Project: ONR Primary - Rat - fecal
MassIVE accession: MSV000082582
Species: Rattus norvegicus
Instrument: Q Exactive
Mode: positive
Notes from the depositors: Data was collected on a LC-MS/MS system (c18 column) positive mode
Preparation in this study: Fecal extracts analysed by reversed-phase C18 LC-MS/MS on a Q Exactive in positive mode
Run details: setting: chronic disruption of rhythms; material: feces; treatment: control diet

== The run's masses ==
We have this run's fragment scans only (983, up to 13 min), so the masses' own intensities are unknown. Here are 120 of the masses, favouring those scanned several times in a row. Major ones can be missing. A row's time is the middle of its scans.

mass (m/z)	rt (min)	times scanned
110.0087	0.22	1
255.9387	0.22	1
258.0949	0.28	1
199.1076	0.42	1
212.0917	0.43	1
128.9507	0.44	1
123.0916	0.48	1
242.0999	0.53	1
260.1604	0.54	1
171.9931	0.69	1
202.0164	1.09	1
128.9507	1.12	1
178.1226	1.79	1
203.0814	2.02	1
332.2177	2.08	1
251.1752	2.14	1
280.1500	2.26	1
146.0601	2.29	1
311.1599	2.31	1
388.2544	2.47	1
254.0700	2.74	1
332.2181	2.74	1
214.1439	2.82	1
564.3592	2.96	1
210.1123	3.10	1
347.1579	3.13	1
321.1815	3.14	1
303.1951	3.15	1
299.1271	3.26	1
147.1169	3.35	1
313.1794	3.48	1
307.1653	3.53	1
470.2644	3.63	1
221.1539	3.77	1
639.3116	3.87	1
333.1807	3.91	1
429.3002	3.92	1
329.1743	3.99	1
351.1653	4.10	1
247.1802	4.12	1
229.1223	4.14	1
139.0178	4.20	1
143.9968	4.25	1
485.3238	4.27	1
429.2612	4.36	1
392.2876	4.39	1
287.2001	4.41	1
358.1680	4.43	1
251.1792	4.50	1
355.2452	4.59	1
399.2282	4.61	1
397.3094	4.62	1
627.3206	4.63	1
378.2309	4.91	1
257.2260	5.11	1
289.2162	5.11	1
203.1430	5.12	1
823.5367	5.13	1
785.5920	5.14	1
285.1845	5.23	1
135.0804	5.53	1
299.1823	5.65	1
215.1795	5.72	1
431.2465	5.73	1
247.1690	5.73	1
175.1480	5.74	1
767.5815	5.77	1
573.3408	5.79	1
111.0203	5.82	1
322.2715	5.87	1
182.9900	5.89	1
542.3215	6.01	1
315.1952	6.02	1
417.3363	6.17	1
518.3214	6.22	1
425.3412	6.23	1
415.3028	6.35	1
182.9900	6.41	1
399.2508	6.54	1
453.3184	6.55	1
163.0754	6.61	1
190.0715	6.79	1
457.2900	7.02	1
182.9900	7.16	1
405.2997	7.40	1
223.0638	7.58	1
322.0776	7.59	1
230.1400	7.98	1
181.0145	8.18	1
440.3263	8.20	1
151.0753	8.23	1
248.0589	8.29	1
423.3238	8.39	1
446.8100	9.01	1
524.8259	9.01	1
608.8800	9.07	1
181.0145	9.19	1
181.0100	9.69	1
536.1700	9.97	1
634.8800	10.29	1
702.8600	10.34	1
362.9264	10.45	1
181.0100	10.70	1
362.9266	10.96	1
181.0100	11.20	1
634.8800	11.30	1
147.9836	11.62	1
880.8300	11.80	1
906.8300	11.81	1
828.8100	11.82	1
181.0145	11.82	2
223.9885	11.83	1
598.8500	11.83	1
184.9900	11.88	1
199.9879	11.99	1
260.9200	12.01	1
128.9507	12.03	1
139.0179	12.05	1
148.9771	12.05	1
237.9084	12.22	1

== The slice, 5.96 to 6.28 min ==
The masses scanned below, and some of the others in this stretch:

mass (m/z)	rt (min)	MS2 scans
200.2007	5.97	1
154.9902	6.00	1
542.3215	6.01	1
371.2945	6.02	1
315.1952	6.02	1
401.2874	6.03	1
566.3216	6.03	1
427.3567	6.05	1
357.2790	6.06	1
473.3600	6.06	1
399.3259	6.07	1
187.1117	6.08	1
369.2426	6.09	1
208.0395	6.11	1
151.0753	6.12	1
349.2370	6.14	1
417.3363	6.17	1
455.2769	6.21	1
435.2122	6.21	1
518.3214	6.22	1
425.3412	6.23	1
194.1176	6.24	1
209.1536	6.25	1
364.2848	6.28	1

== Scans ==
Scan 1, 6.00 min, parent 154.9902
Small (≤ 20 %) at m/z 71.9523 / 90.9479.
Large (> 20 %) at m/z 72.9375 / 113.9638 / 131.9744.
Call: Reads as inorganic or metal-containing ion.

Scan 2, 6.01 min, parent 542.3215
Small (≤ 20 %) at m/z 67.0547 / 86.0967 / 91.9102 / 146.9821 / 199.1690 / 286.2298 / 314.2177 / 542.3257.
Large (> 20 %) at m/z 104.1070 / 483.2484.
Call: Ion C26H50NNaO7P+, likely [M+Na]+ of C26H50NO7P; structure open. Class: Glycerophospholipids.
Peak formulas, by exact mass: 542.3257 C26H50NNaO7P+ precursor | 483.2484 C23H41NaO7P+ loss of C3H9N | 199.1690 C12H23O2+ | 146.9821 C2H5NaO4P+ | 104.1070 C5H14NO+ | 86.0967 C5H12N+

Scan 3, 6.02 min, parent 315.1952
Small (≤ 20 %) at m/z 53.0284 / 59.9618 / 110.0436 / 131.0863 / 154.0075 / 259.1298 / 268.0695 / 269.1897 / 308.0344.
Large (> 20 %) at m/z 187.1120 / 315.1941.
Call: Tentatively CC(C)c1ccc2c(c1)C(=O)CC1C(C)(C(=O)O)CCCC21C (C20H26O3, [M+H]+).
Peak formulas, by exact mass: 315.1941 C20H27O3+ precursor | 269.1897 C19H25O+ loss of CH2O2 | 187.1120 C13H15O+ | 131.0863 C10H11+
Chance of each structure for C20H26O3 [M+H]+: 65% CC(C)c1ccc2c(c1)C(=O)CC1C(C)(C(=O)O)CCCC21C | 4% CCc1c(C)ccc2c1C(=O)CC1C(C)(C(=O)O)CCCC21C | 31% not listed

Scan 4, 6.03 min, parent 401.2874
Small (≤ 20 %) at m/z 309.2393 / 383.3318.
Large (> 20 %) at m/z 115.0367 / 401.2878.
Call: Ion C20H42NaO6+, likely [M+Na]+ of C20H42O6; structure open.
Peak formulas, by exact mass: 401.2878 C20H42NaO6+ precursor | 309.2393 C17H34NaO3+ loss of C3H8O3 | 115.0367 C3H8NaO3+

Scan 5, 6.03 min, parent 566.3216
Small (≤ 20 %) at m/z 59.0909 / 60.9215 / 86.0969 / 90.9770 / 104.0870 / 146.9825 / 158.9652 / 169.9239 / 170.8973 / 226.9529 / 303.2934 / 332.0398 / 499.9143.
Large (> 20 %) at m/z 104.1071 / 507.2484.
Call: A weak lead: LPC 20:4, C28H50NO7P, [M+Na]+.
Peak formulas, by exact mass: 507.2484 C25H41NaO7P+ loss of C3H9N | 146.9825 C2H5NaO4P+ | 104.1071 C5H14NO+ | 86.0969 C5H12N+

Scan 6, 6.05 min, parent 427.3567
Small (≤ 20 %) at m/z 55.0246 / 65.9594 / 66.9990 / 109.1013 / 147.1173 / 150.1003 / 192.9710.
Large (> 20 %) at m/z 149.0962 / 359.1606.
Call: Ion C29H47O2+, likely [M+H]+ of C29H46O2; structure open. Class: Prenol lipids. This scan alone may not settle the call.
Peak formulas, by exact mass: 149.0962 C10H13O+ | 147.1173 C11H15+ | 109.1013 C8H13+
Chance of each structure for C29H46O2 [M+H]+: 12% CC(C)=CCCC(C)=CCCC(C)CCCC1(C)CCc2c(C)c(O)c(C)c(C)c2O1 | 8% CC(=CCCC1(C)CCc2c(C)cc(C)c(C)c2O1)CCC=C(C)CCCC(C)CO (in silico) | 80% not listed

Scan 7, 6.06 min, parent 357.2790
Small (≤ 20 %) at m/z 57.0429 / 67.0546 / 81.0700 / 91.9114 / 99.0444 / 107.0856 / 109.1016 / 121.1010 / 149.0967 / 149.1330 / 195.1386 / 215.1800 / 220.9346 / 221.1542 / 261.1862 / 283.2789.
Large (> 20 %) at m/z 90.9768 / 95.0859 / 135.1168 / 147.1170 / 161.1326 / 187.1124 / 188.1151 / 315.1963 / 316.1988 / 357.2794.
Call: Best ion formula, uncertain: C24H37O2+.
Peak formulas, by exact mass: 357.2794 C24H37O2+ precursor | 261.1862 C17H25O2+ loss of C7H12 | 221.1542 C14H21O2+ | 215.1800 C16H23+ | 195.1386 C12H19O2+ | 187.1124 C13H15O+ | 161.1326 C12H17+ | 149.1330 C11H17+ | 149.0967 C10H13O+ | 147.1170 C11H15+ | 135.1168 C10H15+ | 121.1010 C9H13+ | 109.1016 C8H13+ | 107.0856 C8H11+ | 99.0444 C5H7O2+ | 95.0859 C7H11+ | 81.0700 C6H9+ | 67.0546 C5H7+

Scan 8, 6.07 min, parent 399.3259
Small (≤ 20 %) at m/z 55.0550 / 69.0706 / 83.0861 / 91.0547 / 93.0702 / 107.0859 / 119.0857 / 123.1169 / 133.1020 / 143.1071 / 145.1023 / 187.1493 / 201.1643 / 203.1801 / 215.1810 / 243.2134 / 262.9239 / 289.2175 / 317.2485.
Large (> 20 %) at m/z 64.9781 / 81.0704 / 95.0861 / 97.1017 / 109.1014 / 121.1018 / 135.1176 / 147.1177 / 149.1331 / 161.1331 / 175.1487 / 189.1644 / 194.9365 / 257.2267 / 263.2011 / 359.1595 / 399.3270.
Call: Ion formula C27H43O2+; adduct and structure open. This scan alone may not settle the call.
Peak formulas, by exact mass: 399.3270 C27H43O2+ precursor | 317.2485 C21H33O2+ loss of C6H10 | 289.2175 C19H29O2+ | 263.2011 C17H27O2+ | 257.2267 C19H29+ | 203.1801 C15H23+ | 201.1643 C15H21+ | 189.1644 C14H21+ | 175.1487 C13H19+ | 161.1331 C12H17+ | 149.1331 C11H17+ | 147.1177 C11H15+ | 145.1023 C11H13+ | 143.1071 C8H15O2+ | 135.1176 C10H15+ | 133.1020 C10H13+ | 123.1169 C9H15+ | 121.1018 C9H13+ | 119.0857 C9H11+ | 109.1014 C8H13+ | 107.0859 C8H11+ | 97.1017 C7H13+ | 95.0861 C7H11+ | 93.0702 C7H9+ | 91.0547 C7H7+ | 83.0861 C6H11+ | 81.0704 C6H9+ | 69.0706 C5H9+ | 55.0550 C4H7+
Chance of each structure: 5% 24-keto-25dehydrocholesterol, C=C(C)C(=O)CCC(C)C1CCC2C3CC=C4CC(O)CCC4(C)C3CCC12C as [M+H]+ | 4% CC(CC#CC(C)(C)O)C1CCC2C3CC=C4CC(O)CCC4(C)C3CCC12C as [M+H]+ | 4% Calcitriol, C=C1C(=CC=C2CCCC3(C)C2CCC3C(C)CCCC(C)(C)O)CC(O)CC1O as [M+H-H2O]+ | 3% CC(C)=CC(=O)CC(C)C1CCC2C3CC=C4CC(O)CCC4(C)C3CCC12C as [M+H]+ | 84% not listed

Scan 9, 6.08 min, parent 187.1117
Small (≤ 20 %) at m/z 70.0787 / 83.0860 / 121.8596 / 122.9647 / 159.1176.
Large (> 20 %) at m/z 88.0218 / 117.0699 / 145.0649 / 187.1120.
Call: Ion formula C13H15O+; adduct and structure open.
Peak formulas, by exact mass: 187.1120 C13H15O+ precursor | 159.1176 C12H15+ loss of CO | 145.0649 C10H9O+ loss of C3H6 | 117.0699 C9H9+ loss of C4H6O | 83.0860 C6H11+

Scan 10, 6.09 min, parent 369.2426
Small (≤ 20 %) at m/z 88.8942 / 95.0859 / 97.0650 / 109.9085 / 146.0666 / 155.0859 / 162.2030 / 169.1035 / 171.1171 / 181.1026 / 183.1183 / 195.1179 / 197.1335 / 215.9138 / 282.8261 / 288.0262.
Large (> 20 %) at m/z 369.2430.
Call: Best ion formula, uncertain: C24H33O3+.
Peak formulas, by exact mass: 369.2430 C24H33O3+ precursor | 197.1335 C15H17+ | 195.1179 C15H15+ | 171.1171 C13H15+ | 155.0859 C12H11+ | 97.0650 C6H9O+ | 95.0859 C7H11+
Chance of each structure for C24H32O3 [M+H]+: 13% CCC12CCC3C4CCC(=O)C=C4C4CC4C3C1C1CC1C2(O)C=CCO | 11% CC#CC1(O)C2CC2C2C3C4CC4C4(O)CC(=O)CCC4(C)C3CCC21C | 9% CC12CCC=CC1=CC(CO)C1C2CCC2(C)C1C1CC1C21CCC(=O)O1 | 67% not listed

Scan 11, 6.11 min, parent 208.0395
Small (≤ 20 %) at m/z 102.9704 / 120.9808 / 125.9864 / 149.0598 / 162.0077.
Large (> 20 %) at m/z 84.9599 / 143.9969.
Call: Likely calcium adduct ion: CaC7H10N3O2+.

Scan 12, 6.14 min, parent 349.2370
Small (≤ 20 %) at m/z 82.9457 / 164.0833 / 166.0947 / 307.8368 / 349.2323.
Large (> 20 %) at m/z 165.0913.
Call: Tentatively 7'-Carboxy-alpha-chromanol, Cc1c(C)c2c(c(C)c1O)CCC(C)(CCCC(C)CCC(=O)O)O2 (C21H32O4, [M+H]+).
Peak formulas, by exact mass: 165.0913 C10H13O2+
Chance of each structure for C21H32O4 [M+H]+: 69% 7'-Carboxy-alpha-chromanol, Cc1c(C)c2c(c(C)c1O)CCC(C)(CCCC(C)CCC(=O)O)O2 | 31% not listed

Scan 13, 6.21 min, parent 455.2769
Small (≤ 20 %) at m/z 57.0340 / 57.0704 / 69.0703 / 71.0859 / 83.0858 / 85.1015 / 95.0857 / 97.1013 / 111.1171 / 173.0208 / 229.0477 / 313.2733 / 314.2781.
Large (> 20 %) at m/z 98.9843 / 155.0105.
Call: A weak lead: LPG O-15:1, C21H43O8P, [M+H]+.
Peak formulas, by exact mass: 229.0477 C6H14O7P+ | 173.0208 C3H10O6P+ | 155.0105 C3H8O5P+ | 98.9843 H4O4P+ | 97.1013 C7H13+ | 83.0858 C6H11+ | 71.0859 C5H11+ | 69.0703 C5H9+ | 57.0704 C4H9+ | 57.0340 C3H5O+

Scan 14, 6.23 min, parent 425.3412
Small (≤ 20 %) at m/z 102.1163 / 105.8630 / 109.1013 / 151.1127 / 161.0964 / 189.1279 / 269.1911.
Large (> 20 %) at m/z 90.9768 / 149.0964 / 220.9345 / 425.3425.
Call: Ion C29H45O2+, likely [M+H]+ of C29H44O2; structure open.
Peak formulas, by exact mass: 425.3425 C29H45O2+ precursor | 269.1911 C19H25O+ | 189.1279 C13H17O+ | 161.0964 C11H13O+ | 151.1127 C10H15O+ | 149.0964 C10H13O+ | 109.1013 C8H13+
Chance of each structure for C29H44O2 [M+H]+: 50% alpha-Tocotrienol, CC(C)=CCCC(C)=CCCC(C)=CCCC1(C)CCc2c(C)c(O)c(C)c(C)c2O1 | 4% CC(=CCCC(C)=CCCC(C)=CCCC1(C)CCc2c(C)cc(C)c(C)c2O1)CO (in silico) | 46% not listed

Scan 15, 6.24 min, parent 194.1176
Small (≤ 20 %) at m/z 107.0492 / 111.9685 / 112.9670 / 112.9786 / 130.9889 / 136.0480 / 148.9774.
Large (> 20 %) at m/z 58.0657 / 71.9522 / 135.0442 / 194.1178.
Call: Ion C11H16NO2+, likely [M]+ of C11H16NO2; structure open.
Peak formulas, by exact mass: 194.1178 C11H16NO2+ precursor | 135.0442 C8H7O2+ loss of C3H9N | 107.0492 C7H7O+ loss of C4H9NO | 58.0657 C3H8N+
Chance of each structure for C11H16NO2 [M]+: 48% (4-carboxyphenyl)methyl-trimethylazanium, C[N+](C)(C)Cc1ccc(C(=O)O)cc1 | 3% (3-carboxyphenyl)methyl-trimethylazanium, C[N+](C)(C)Cc1cccc(C(=O)O)c1 | 49% not listed

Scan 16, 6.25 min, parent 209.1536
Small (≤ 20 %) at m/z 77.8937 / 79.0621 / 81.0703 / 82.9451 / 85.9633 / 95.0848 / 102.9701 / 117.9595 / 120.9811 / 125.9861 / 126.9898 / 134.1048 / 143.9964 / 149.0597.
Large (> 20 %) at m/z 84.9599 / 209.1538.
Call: Ion formula C13H21O2+; adduct and structure open. This scan alone may not settle the call. Much of the strong signal is not assigned to this ion.

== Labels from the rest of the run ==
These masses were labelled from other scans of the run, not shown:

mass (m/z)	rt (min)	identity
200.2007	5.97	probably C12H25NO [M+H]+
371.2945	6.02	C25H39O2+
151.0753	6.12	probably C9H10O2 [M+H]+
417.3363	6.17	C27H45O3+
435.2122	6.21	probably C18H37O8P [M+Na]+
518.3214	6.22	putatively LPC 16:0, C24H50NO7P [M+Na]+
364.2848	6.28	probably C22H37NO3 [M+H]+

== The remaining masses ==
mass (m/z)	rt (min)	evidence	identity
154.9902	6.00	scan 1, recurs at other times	probably an inorganic or metal-containing ion (perhaps background, or a peak's tail)
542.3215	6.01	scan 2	probably C26H50NO7P [M+Na]+
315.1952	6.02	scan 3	tentatively CC(C)c1ccc2c(c1)C(=O)CC1C(C)(C(=O)O)CCCC21C, C20H26O3 [M+H]+
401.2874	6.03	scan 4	probably C20H42O6 [M+Na]+
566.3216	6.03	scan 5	tentatively LPC 20:4, C28H50NO7P [M+Na]+
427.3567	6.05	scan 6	probably C29H46O2 [M+H]+
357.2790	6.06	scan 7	tentatively C24H37O2+
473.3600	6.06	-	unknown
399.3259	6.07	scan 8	probably C27H43O2+
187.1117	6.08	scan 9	C13H15O+
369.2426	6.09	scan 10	tentatively C24H33O3+
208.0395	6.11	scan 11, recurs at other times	probably a calcium adduct ion (perhaps background, or a peak's tail)
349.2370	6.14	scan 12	tentatively 7'-Carboxy-alpha-chromanol, C21H32O4 [M+H]+
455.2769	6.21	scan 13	tentatively LPG O-15:1, C21H43O8P [M+H]+
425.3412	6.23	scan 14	probably C29H44O2 [M+H]+
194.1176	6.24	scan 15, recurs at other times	probably C11H16NO2 [M]+ (perhaps background, or a peak's tail)
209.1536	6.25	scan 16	probably C13H21O2+ (the spectrum may be mixed)